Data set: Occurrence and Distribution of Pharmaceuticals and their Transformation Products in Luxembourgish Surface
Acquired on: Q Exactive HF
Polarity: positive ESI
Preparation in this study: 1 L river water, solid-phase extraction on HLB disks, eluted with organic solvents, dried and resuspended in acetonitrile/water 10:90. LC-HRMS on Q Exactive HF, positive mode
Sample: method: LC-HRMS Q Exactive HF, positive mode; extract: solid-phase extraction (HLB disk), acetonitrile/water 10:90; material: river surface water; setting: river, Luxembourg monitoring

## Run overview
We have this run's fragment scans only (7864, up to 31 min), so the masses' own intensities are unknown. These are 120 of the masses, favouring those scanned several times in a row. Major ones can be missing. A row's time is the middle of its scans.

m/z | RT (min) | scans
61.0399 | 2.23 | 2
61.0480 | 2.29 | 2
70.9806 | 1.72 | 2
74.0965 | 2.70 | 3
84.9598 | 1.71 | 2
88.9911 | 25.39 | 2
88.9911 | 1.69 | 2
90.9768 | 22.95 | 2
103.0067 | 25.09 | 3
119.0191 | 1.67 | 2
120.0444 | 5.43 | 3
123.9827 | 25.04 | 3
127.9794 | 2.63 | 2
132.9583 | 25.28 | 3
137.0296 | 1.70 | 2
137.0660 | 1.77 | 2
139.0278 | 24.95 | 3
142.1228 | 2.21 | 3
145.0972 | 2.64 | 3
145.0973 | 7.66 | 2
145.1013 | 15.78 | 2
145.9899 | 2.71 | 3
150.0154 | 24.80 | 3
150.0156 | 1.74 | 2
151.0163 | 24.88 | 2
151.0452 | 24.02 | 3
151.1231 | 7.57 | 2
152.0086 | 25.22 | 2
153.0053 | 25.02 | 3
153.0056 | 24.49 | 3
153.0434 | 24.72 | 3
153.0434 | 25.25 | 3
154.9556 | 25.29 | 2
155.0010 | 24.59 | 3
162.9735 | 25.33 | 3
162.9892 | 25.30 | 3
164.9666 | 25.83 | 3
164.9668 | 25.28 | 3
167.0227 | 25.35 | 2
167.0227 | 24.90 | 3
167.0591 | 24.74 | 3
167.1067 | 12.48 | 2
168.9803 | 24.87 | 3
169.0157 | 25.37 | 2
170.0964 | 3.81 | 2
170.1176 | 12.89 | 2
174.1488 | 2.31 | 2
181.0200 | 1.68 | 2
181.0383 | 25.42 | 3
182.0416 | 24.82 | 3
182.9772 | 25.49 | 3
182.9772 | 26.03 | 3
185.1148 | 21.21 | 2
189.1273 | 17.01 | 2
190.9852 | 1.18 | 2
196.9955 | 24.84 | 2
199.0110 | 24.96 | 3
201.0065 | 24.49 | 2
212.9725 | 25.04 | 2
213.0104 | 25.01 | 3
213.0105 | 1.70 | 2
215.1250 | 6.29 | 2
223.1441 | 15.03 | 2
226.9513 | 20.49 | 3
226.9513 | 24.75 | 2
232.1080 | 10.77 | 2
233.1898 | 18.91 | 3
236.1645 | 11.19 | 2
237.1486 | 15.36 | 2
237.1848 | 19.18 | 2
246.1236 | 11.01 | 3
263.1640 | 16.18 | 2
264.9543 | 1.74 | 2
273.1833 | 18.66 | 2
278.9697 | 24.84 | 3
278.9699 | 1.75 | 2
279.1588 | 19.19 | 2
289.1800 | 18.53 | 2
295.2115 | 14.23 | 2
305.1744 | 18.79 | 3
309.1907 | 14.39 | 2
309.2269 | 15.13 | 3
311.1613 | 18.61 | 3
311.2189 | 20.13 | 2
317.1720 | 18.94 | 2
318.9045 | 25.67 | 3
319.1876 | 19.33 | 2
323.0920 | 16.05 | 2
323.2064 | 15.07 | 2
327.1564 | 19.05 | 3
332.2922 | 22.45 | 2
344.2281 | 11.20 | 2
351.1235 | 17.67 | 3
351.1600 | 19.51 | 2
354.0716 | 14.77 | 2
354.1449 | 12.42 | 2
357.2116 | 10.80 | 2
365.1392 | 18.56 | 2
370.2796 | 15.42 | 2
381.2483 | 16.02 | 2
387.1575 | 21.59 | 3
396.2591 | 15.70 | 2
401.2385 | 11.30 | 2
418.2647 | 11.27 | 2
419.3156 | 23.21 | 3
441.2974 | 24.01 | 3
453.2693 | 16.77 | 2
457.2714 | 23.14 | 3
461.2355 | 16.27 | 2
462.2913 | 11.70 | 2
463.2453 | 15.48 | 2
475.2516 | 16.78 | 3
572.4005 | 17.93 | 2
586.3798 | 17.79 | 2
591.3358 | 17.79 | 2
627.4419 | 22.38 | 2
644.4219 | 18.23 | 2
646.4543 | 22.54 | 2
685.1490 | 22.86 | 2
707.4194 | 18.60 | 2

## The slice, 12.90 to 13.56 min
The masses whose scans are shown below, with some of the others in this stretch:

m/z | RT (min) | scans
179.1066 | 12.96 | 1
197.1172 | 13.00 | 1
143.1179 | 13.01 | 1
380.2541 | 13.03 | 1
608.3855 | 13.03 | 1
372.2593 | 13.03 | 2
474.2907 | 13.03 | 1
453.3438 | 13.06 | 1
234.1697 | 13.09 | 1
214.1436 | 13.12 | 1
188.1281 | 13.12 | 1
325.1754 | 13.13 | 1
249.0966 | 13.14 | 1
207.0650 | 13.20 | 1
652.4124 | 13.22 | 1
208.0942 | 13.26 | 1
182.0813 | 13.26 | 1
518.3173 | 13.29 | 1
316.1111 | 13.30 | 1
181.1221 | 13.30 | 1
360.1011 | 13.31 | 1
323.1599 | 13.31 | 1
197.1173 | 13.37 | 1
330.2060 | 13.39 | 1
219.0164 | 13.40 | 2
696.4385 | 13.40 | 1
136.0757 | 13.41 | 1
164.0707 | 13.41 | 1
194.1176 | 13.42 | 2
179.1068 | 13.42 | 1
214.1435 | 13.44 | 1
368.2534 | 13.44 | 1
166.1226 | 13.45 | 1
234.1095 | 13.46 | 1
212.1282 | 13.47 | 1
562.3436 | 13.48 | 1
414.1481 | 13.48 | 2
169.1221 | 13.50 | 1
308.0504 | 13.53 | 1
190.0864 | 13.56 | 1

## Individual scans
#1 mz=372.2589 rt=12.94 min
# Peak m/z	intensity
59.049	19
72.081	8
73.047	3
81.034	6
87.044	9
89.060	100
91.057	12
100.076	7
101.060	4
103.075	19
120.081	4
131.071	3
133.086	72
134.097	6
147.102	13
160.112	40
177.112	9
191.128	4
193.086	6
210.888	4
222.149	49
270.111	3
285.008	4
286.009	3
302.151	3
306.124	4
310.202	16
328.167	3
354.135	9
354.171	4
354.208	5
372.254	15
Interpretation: Ion formula C16H38NO8+; adduct and structure open. A better scan would help confirm this.
Fragment ions:
  193.086 = C11H13O3+
  191.128 = C9H19O4+
  177.112 = C8H17O4+
  160.112 = C11H14N+
  147.102 = C7H15O3+
  133.086 = C6H13O3+
  103.075 = C5H11O2+
  101.060 = C5H9O2+
  89.060 = C4H9O2+
  87.044 = C4H7O2+
  81.034 = C5H5O+
  59.049 = C3H7O+

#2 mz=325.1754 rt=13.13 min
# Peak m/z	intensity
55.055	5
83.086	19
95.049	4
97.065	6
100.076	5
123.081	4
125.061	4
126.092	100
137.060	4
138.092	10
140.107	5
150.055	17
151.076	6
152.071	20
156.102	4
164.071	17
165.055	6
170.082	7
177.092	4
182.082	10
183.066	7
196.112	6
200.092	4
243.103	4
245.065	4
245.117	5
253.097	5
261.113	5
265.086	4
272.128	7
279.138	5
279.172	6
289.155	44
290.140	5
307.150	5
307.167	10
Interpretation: Likely formula C16H24N2O5 ([M+H]+, ion C16H25N2O5+).
Fragment ions:
  290.140 = C16H20NO4+
  289.155 = C16H21N2O3+
  272.128 = C16H18NO3+
  261.113 = C15H17O4+
  245.117 = C15H17O3+
  243.103 = C15H15O3+
  196.112 = C14H14N+
  183.066 = C9H11O4+
  182.082 = C9H12NO3+
  177.092 = C11H13O2+
  170.082 = C8H12NO3+
  165.055 = C9H9O3+
  164.071 = C9H10NO2+
  156.102 = C8H14NO2+
  152.071 = C8H10NO2+
  151.076 = C9H11O2+
  150.055 = C8H8NO2+
  140.107 = C8H14NO+
  138.092 = C8H12NO+
  126.092 = C7H12NO+
  100.076 = C5H10NO+
  97.065 = C6H9O+
  83.086 = C6H11+
  55.055 = C4H7+

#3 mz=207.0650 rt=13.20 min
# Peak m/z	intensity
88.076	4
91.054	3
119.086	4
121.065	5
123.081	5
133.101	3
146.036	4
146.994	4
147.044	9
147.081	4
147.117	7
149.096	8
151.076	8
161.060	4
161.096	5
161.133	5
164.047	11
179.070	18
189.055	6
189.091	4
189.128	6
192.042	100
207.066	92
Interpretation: Ion formula C11H11O4+; adduct and structure open.
Fragment ions:
  207.066 = C11H11O4+ precursor
  192.042 = C10H8O4+•
  189.055 = C11H9O3+
  179.070 = C10H11O3+
  164.047 = C9H8O3+•
  151.076 = C9H11O2+
  147.044 = C9H7O2+
  123.081 = C8H11O+
  121.065 = C8H9O+
  119.086 = C9H11+

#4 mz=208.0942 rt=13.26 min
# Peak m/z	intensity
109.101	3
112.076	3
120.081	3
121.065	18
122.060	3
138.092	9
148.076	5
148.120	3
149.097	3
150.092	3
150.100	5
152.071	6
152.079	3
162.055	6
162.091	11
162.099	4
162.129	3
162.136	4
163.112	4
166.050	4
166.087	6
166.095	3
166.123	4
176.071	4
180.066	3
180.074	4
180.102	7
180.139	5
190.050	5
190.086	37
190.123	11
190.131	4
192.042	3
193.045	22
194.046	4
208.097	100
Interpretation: Ion formula C11H14NO3+; adduct and structure open.
Fragment ions:
  208.097 = C11H14NO3+ precursor
  190.086 = C11H12NO2+
  180.102 = C10H14NO2+
  180.066 = C9H10NO3+
  176.071 = C10H10NO2+
  166.087 = C9H12NO2+
  166.050 = C8H8NO3+
  162.091 = C10H12NO+
  162.055 = C9H8NO2+
  152.071 = C8H10NO2+
  150.092 = C9H12NO+
  149.097 = C10H13O+
  148.076 = C9H10NO+
  138.092 = C8H12NO+
  122.060 = C7H8NO+
  121.065 = C8H9O+
  120.081 = C8H10N+
  112.076 = C6H10NO+
  109.101 = C8H13+

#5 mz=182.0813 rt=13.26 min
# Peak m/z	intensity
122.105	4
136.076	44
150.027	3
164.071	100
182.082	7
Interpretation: Ion formula C9H12NO3+; adduct and structure open.
Fragment ions:
  182.082 = C9H12NO3+ precursor
  164.071 = C9H10NO2+
  136.076 = C8H10NO+

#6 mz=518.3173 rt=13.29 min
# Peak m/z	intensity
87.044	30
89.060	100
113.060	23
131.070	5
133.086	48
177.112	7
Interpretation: Likely formula C22H44O12 ([M+NH4]+, ion C22H48NO12+).
Structure candidates, most likely first:
  COC(=O)CCOCCOCCOCCOCCOCCOCCOCCOCCOCCO as [M+NH4]+ (10%)
  OCCOCCOCCOCCOCCOC=COCCOCCOCCOCCOCCO as [M+NH4]+ (in silico) (7%)
  NOCCOCCOCCOCCOCCOCCOCCOCCOCCOCCOCCO as [M+H]+ (3%)
  something else (80%)
Fragment ions:
  177.112 = C8H17O4+
  133.086 = C6H13O3+
  131.070 = C6H11O3+
  113.060 = C6H9O2+
  89.060 = C4H9O2+
  87.044 = C4H7O2+

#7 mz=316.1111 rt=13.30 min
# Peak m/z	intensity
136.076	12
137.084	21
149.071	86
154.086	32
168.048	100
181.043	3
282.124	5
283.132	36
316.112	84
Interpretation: Neutral formula C16H17N3O2S ([M+H]+); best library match Omeprazole 4-desmethylthioether, SMILES c1(OC)ccc2[nH]c(SCc3ncc(C)c(O)c3C)nc2c1.
Fragment ions:
  316.112 = C16H18N3O2S+ precursor
  283.132 = C16H17N3O2+•
  282.124 = C16H16N3O2+
  168.048 = C8H10NOS+ (piece *SCc1ncc(C)c(O)c1C)
  149.071 = C8H9N2O+ (piece *c1nc2cc(OC)ccc2[nH]1)
  137.084 = C8H11NO+•
  136.076 = C8H10NO+ (piece *Cc1ncc(C)c(O)c1C)

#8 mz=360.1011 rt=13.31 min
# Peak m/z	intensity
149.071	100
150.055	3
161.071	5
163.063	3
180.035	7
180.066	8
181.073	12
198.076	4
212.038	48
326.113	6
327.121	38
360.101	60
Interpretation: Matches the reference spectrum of Omeprazole sulfide 5-carboxylic acid. Formula C17H17N3O4S, ion [M+H]+, structure COc1ccc2[nH]c(SCc3ncc(C(=O)O)c(OC)c3C)nc2c1.
Fragment ions:
  360.101 = C17H18N3O4S+ precursor
  327.121 = C17H17N3O4+•
  326.113 = C17H16N3O4+
  212.038 = C9H10NO3S+ (piece *SCc1ncc(C(=O)O)c(OC)c1C)
  181.073 = C9H11NO3+•
  180.066 = C9H10NO3+ (piece *Cc1ncc(C(=O)O)c(OC)c1C)
  161.071 = C9H9N2O+
  149.071 = C8H9N2O+ (piece *c1nc2cc(OC)ccc2[nH]1)

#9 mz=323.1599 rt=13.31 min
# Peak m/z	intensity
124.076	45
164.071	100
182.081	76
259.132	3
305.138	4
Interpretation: Tentative composition C16H23N2O5+.
Fragment ions:
  182.081 = C9H12NO3+
  164.071 = C9H10NO2+
  124.076 = C7H10NO+

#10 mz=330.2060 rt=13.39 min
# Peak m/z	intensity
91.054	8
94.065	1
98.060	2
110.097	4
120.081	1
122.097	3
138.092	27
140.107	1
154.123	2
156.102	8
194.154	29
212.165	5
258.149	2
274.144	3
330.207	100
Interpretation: Likely formula C20H28NO3 ([M]+, ion C20H28NO3+).
Structure candidates for C20H28NO3 [M]+, most likely first:
  CCCC[N+]1(C)C2CC(OC(=O)Cc3ccccc3)CC1C1OC12 (10%)
  CC(C)C[N+]1(C)C2CC(OC(=O)Cc3ccccc3)CC1C1OC12 (in silico) (6%)
  something else (84%)
Fragment ions:
  330.207 = C20H28NO3+ precursor
  274.144 = C16H20NO3+
  258.149 = C16H20NO2+
  212.165 = C12H22NO2+
  194.154 = C12H20NO+
  156.102 = C8H14NO2+
  154.123 = C9H16NO+
  140.107 = C8H14NO+
  138.092 = C8H12NO+
  122.097 = C8H12N+
  110.097 = C7H12N+
  98.060 = C5H8NO+
  94.065 = C6H8N+
  91.054 = C7H7+

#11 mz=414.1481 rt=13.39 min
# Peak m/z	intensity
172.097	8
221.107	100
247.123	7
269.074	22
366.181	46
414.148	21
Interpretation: Likely formula C21H23N3O4S ([M+H]+, ion C21H24N3O4S+). Likely class: Benzothiazepines.
Structure candidates for C21H23N3O4S [M+H]+, most likely first:
  O=C(O)COCCN1CCN(C2=Nc3ccccc3S(=O)c3ccccc32)CC1 (in silico) (20%)
  something else (80%)
Fragment ions:
  414.148 = C21H24N3O4S+ precursor
  366.181 = C21H24N3O3+
  269.074 = C15H13N2OS+
  247.123 = C17H15N2+
  221.107 = C15H13N2+
  172.097 = C8H14NO3+

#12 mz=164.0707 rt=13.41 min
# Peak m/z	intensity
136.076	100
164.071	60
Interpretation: Ion formula C9H10NO2+; adduct and structure open.
Fragment ions:
  164.071 = C9H10NO2+ precursor
  136.076 = C8H10NO+

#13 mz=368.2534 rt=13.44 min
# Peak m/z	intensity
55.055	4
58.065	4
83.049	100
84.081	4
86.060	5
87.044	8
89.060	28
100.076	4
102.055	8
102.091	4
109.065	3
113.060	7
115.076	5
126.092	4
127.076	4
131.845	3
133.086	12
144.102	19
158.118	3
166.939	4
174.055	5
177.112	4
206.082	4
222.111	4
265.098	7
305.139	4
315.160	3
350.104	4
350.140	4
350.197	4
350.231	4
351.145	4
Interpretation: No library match. No confident formula. Fragments with one fitting formula: 144.102 C7H14NO2+, 133.086 C6H13O3+, 115.076 C6H11O2+, 113.060 C6H9O2+, 102.055 C4H8NO2+, 89.060 C4H9O2+, 87.044 C4H7O2+, 86.060 C4H8NO+, 83.049 C5H7O+. Commonly read as 89.060 (polyethylene glycol unit), though other structures fit.

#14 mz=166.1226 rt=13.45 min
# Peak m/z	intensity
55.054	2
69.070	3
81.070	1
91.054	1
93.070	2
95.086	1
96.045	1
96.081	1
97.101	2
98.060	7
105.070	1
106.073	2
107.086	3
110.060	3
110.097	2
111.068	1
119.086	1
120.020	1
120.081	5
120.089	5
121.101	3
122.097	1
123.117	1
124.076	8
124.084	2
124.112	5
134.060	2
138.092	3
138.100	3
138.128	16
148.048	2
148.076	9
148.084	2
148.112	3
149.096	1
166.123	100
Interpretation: Ion formula C10H16NO+; adduct and structure open.
Fragment ions:
  166.123 = C10H16NO+ precursor
  149.096 = C10H13O+
  148.112 = C10H14N+
  138.128 = C9H16N+
  138.092 = C8H12NO+
  124.112 = C8H14N+
  124.076 = C7H10NO+
  123.117 = C9H15+
  122.097 = C8H12N+
  121.101 = C9H13+
  120.081 = C8H10N+
  119.086 = C9H11+
  110.097 = C7H12N+
  110.060 = C6H8NO+
  107.086 = C8H11+
  105.070 = C8H9+
  98.060 = C5H8NO+
  97.101 = C7H13+
  96.081 = C6H10N+
  96.045 = C5H6NO+
  95.086 = C7H11+
  93.070 = C7H9+
  91.054 = C7H7+
  81.070 = C6H9+
  69.070 = C5H9+
  55.054 = C4H7+

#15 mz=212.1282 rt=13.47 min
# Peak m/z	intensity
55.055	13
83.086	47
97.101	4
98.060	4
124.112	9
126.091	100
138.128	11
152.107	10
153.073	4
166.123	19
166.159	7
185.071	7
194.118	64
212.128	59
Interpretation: Likely formula C11H17NO3 ([M+H]+, ion C11H18NO3+).
Fragment ions:
  212.128 = C11H18NO3+ precursor
  194.118 = C11H16NO2+
  166.123 = C10H16NO+
  152.107 = C9H14NO+
  138.128 = C9H16N+
  126.091 = C7H12NO+
  124.112 = C8H14N+
  98.060 = C5H8NO+
  97.101 = C7H13+
  83.086 = C6H11+
  55.055 = C4H7+

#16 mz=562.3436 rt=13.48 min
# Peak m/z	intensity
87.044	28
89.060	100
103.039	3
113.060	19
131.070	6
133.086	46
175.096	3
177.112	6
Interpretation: Likely formula C24H48O13 ([M+NH4]+, ion C24H52NO13+).
Structure candidates for C24H48O13 [M+NH4]+, most likely first:
  COC(=O)CCOCCOCCOCCOCCOCCOCCOCCOCCOCCOCCO (40%)
  O=C(O)CCCOCCOCCOCCOCCOCCOCCOCCOCCOCCOCCO (in silico) (4%)
  something else (56%)
Fragment ions:
  177.112 = C8H17O4+
  133.086 = C6H13O3+
  131.070 = C6H11O3+
  113.060 = C6H9O2+
  89.060 = C4H9O2+
  87.044 = C4H7O2+

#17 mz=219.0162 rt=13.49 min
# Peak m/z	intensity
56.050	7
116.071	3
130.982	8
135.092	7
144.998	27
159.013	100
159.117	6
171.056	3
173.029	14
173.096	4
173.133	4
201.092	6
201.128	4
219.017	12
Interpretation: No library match. No confident formula. Fragments with one fitting formula: 56.050 C3H6N+.

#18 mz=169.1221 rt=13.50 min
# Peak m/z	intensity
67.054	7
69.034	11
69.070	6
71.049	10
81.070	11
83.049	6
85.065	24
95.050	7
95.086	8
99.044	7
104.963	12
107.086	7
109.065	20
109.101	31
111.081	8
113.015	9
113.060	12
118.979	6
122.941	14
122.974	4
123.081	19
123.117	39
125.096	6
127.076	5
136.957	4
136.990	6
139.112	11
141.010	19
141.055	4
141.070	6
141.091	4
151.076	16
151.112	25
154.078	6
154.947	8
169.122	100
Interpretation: Ion formula C10H17O2+; adduct and structure open.
Fragment ions:
  169.122 = C10H17O2+ precursor
  151.112 = C10H15O+
  141.091 = C8H13O2+
  139.112 = C9H15O+
  127.076 = C7H11O2+
  125.096 = C8H13O+
  123.117 = C9H15+
  123.081 = C8H11O+
  113.060 = C6H9O2+
  111.081 = C7H11O+
  109.101 = C8H13+
  109.065 = C7H9O+
  107.086 = C8H11+
  99.044 = C5H7O2+
  95.086 = C7H11+
  95.050 = C6H7O+
  85.065 = C5H9O+
  83.049 = C5H7O+
  81.070 = C6H9+
  71.049 = C4H7O+
  69.070 = C5H9+
  69.034 = C4H5O+
  67.054 = C5H7+

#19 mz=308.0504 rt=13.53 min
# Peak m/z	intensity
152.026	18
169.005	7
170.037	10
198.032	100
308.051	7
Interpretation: Clopidogrel carboxylic acid, O=C(O)C(c1ccccc1Cl)N1CCc2sccc2C1; C15H14ClNO2S, [M+H]+. No standard was run. Likely class: Carboxylic acids and derivatives.
Structure candidates for C15H14ClNO2S [M+H]+, most likely first:
  Clopidogrel carboxylic acid, O=C(O)C(c1ccccc1Cl)N1CCc2sccc2C1 (99%)
  something else (1%)
Fragment ions:
  308.051 = C15H15ClNO2S+ precursor
  198.032 = C9H9ClNO2+
  170.037 = C8H9ClNO+
  169.005 = C8H6ClO2+ (piece *C(C(=O)O)c1ccccc1Cl)
  152.026 = C8H7ClN+

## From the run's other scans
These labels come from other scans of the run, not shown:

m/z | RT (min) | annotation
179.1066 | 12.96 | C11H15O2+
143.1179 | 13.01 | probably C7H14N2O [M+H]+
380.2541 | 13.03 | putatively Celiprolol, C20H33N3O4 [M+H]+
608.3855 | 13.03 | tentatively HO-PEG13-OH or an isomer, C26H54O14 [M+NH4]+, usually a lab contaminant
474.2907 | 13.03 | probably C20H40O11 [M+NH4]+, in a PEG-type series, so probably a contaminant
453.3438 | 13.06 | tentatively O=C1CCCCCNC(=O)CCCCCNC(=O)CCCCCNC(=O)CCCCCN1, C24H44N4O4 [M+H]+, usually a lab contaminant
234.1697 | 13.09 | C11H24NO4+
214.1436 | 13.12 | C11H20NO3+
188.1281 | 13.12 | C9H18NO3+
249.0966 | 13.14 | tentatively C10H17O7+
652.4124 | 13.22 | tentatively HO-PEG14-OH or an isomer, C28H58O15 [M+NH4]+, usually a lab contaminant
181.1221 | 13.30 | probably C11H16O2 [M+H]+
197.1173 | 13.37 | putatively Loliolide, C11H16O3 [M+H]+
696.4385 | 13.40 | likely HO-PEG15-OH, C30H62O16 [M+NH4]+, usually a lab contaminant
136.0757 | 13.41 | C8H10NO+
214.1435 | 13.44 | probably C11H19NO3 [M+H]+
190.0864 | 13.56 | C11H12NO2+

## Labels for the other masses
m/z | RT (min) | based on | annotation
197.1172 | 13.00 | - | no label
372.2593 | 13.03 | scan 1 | probably C16H38NO8+
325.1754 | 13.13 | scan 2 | probably C16H24N2O5 [M+H]+
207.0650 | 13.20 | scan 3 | C11H11O4+
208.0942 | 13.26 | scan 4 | C11H14NO3+
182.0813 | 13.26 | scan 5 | C9H12NO3+
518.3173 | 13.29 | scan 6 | probably C22H44O12 [M+NH4]+, in a PEG-type series, so probably a contaminant
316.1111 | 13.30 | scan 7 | putatively Omeprazole 4-desmethylthioether, C16H17N3O2S [M+H]+
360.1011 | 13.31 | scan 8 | putatively Omeprazole sulfide 5-carboxylic acid, C17H17N3O4S [M+H]+
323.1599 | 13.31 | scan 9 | tentatively C16H23N2O5+
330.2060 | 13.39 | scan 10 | probably C20H28NO3 [M]+
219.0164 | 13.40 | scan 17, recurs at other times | no label (perhaps background, or a peak's tail)
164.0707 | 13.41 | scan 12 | C9H10NO2+
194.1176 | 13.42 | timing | probably [M+H-H2O]+ of the molecule that gives 212.1282 (C11H17NO3)
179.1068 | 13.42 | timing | probably [M+H-H2O]+ of the molecule that gives 197.1173 (putatively Loliolide)
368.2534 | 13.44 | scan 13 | no label
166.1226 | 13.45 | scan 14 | C10H16NO+
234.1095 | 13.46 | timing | probably [M+Na]+ of the molecule that gives 212.1282 (C11H17NO3)
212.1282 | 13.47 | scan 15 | probably C11H17NO3 [M+H]+
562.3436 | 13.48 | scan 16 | probably C24H48O13 [M+NH4]+, in a PEG-type series, so probably a contaminant
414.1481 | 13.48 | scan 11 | probably C21H23N3O4S [M+H]+
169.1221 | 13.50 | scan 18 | C10H17O2+
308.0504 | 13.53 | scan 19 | Clopidogrel carboxylic acid, C15H14ClNO2S [M+H]+

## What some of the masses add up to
- At 13.37 min, 2 masses probably come from one molecule, putatively Loliolide (C11H16O3): 197.1173 [M+H]+ and 179.1068 [M+H-H2O]+.
- At 13.47 min, 3 masses probably come from one molecule, C11H17NO3: 212.1282 [M+H]+, 234.1095 [M+Na]+ and 194.1176 [M+H-H2O]+.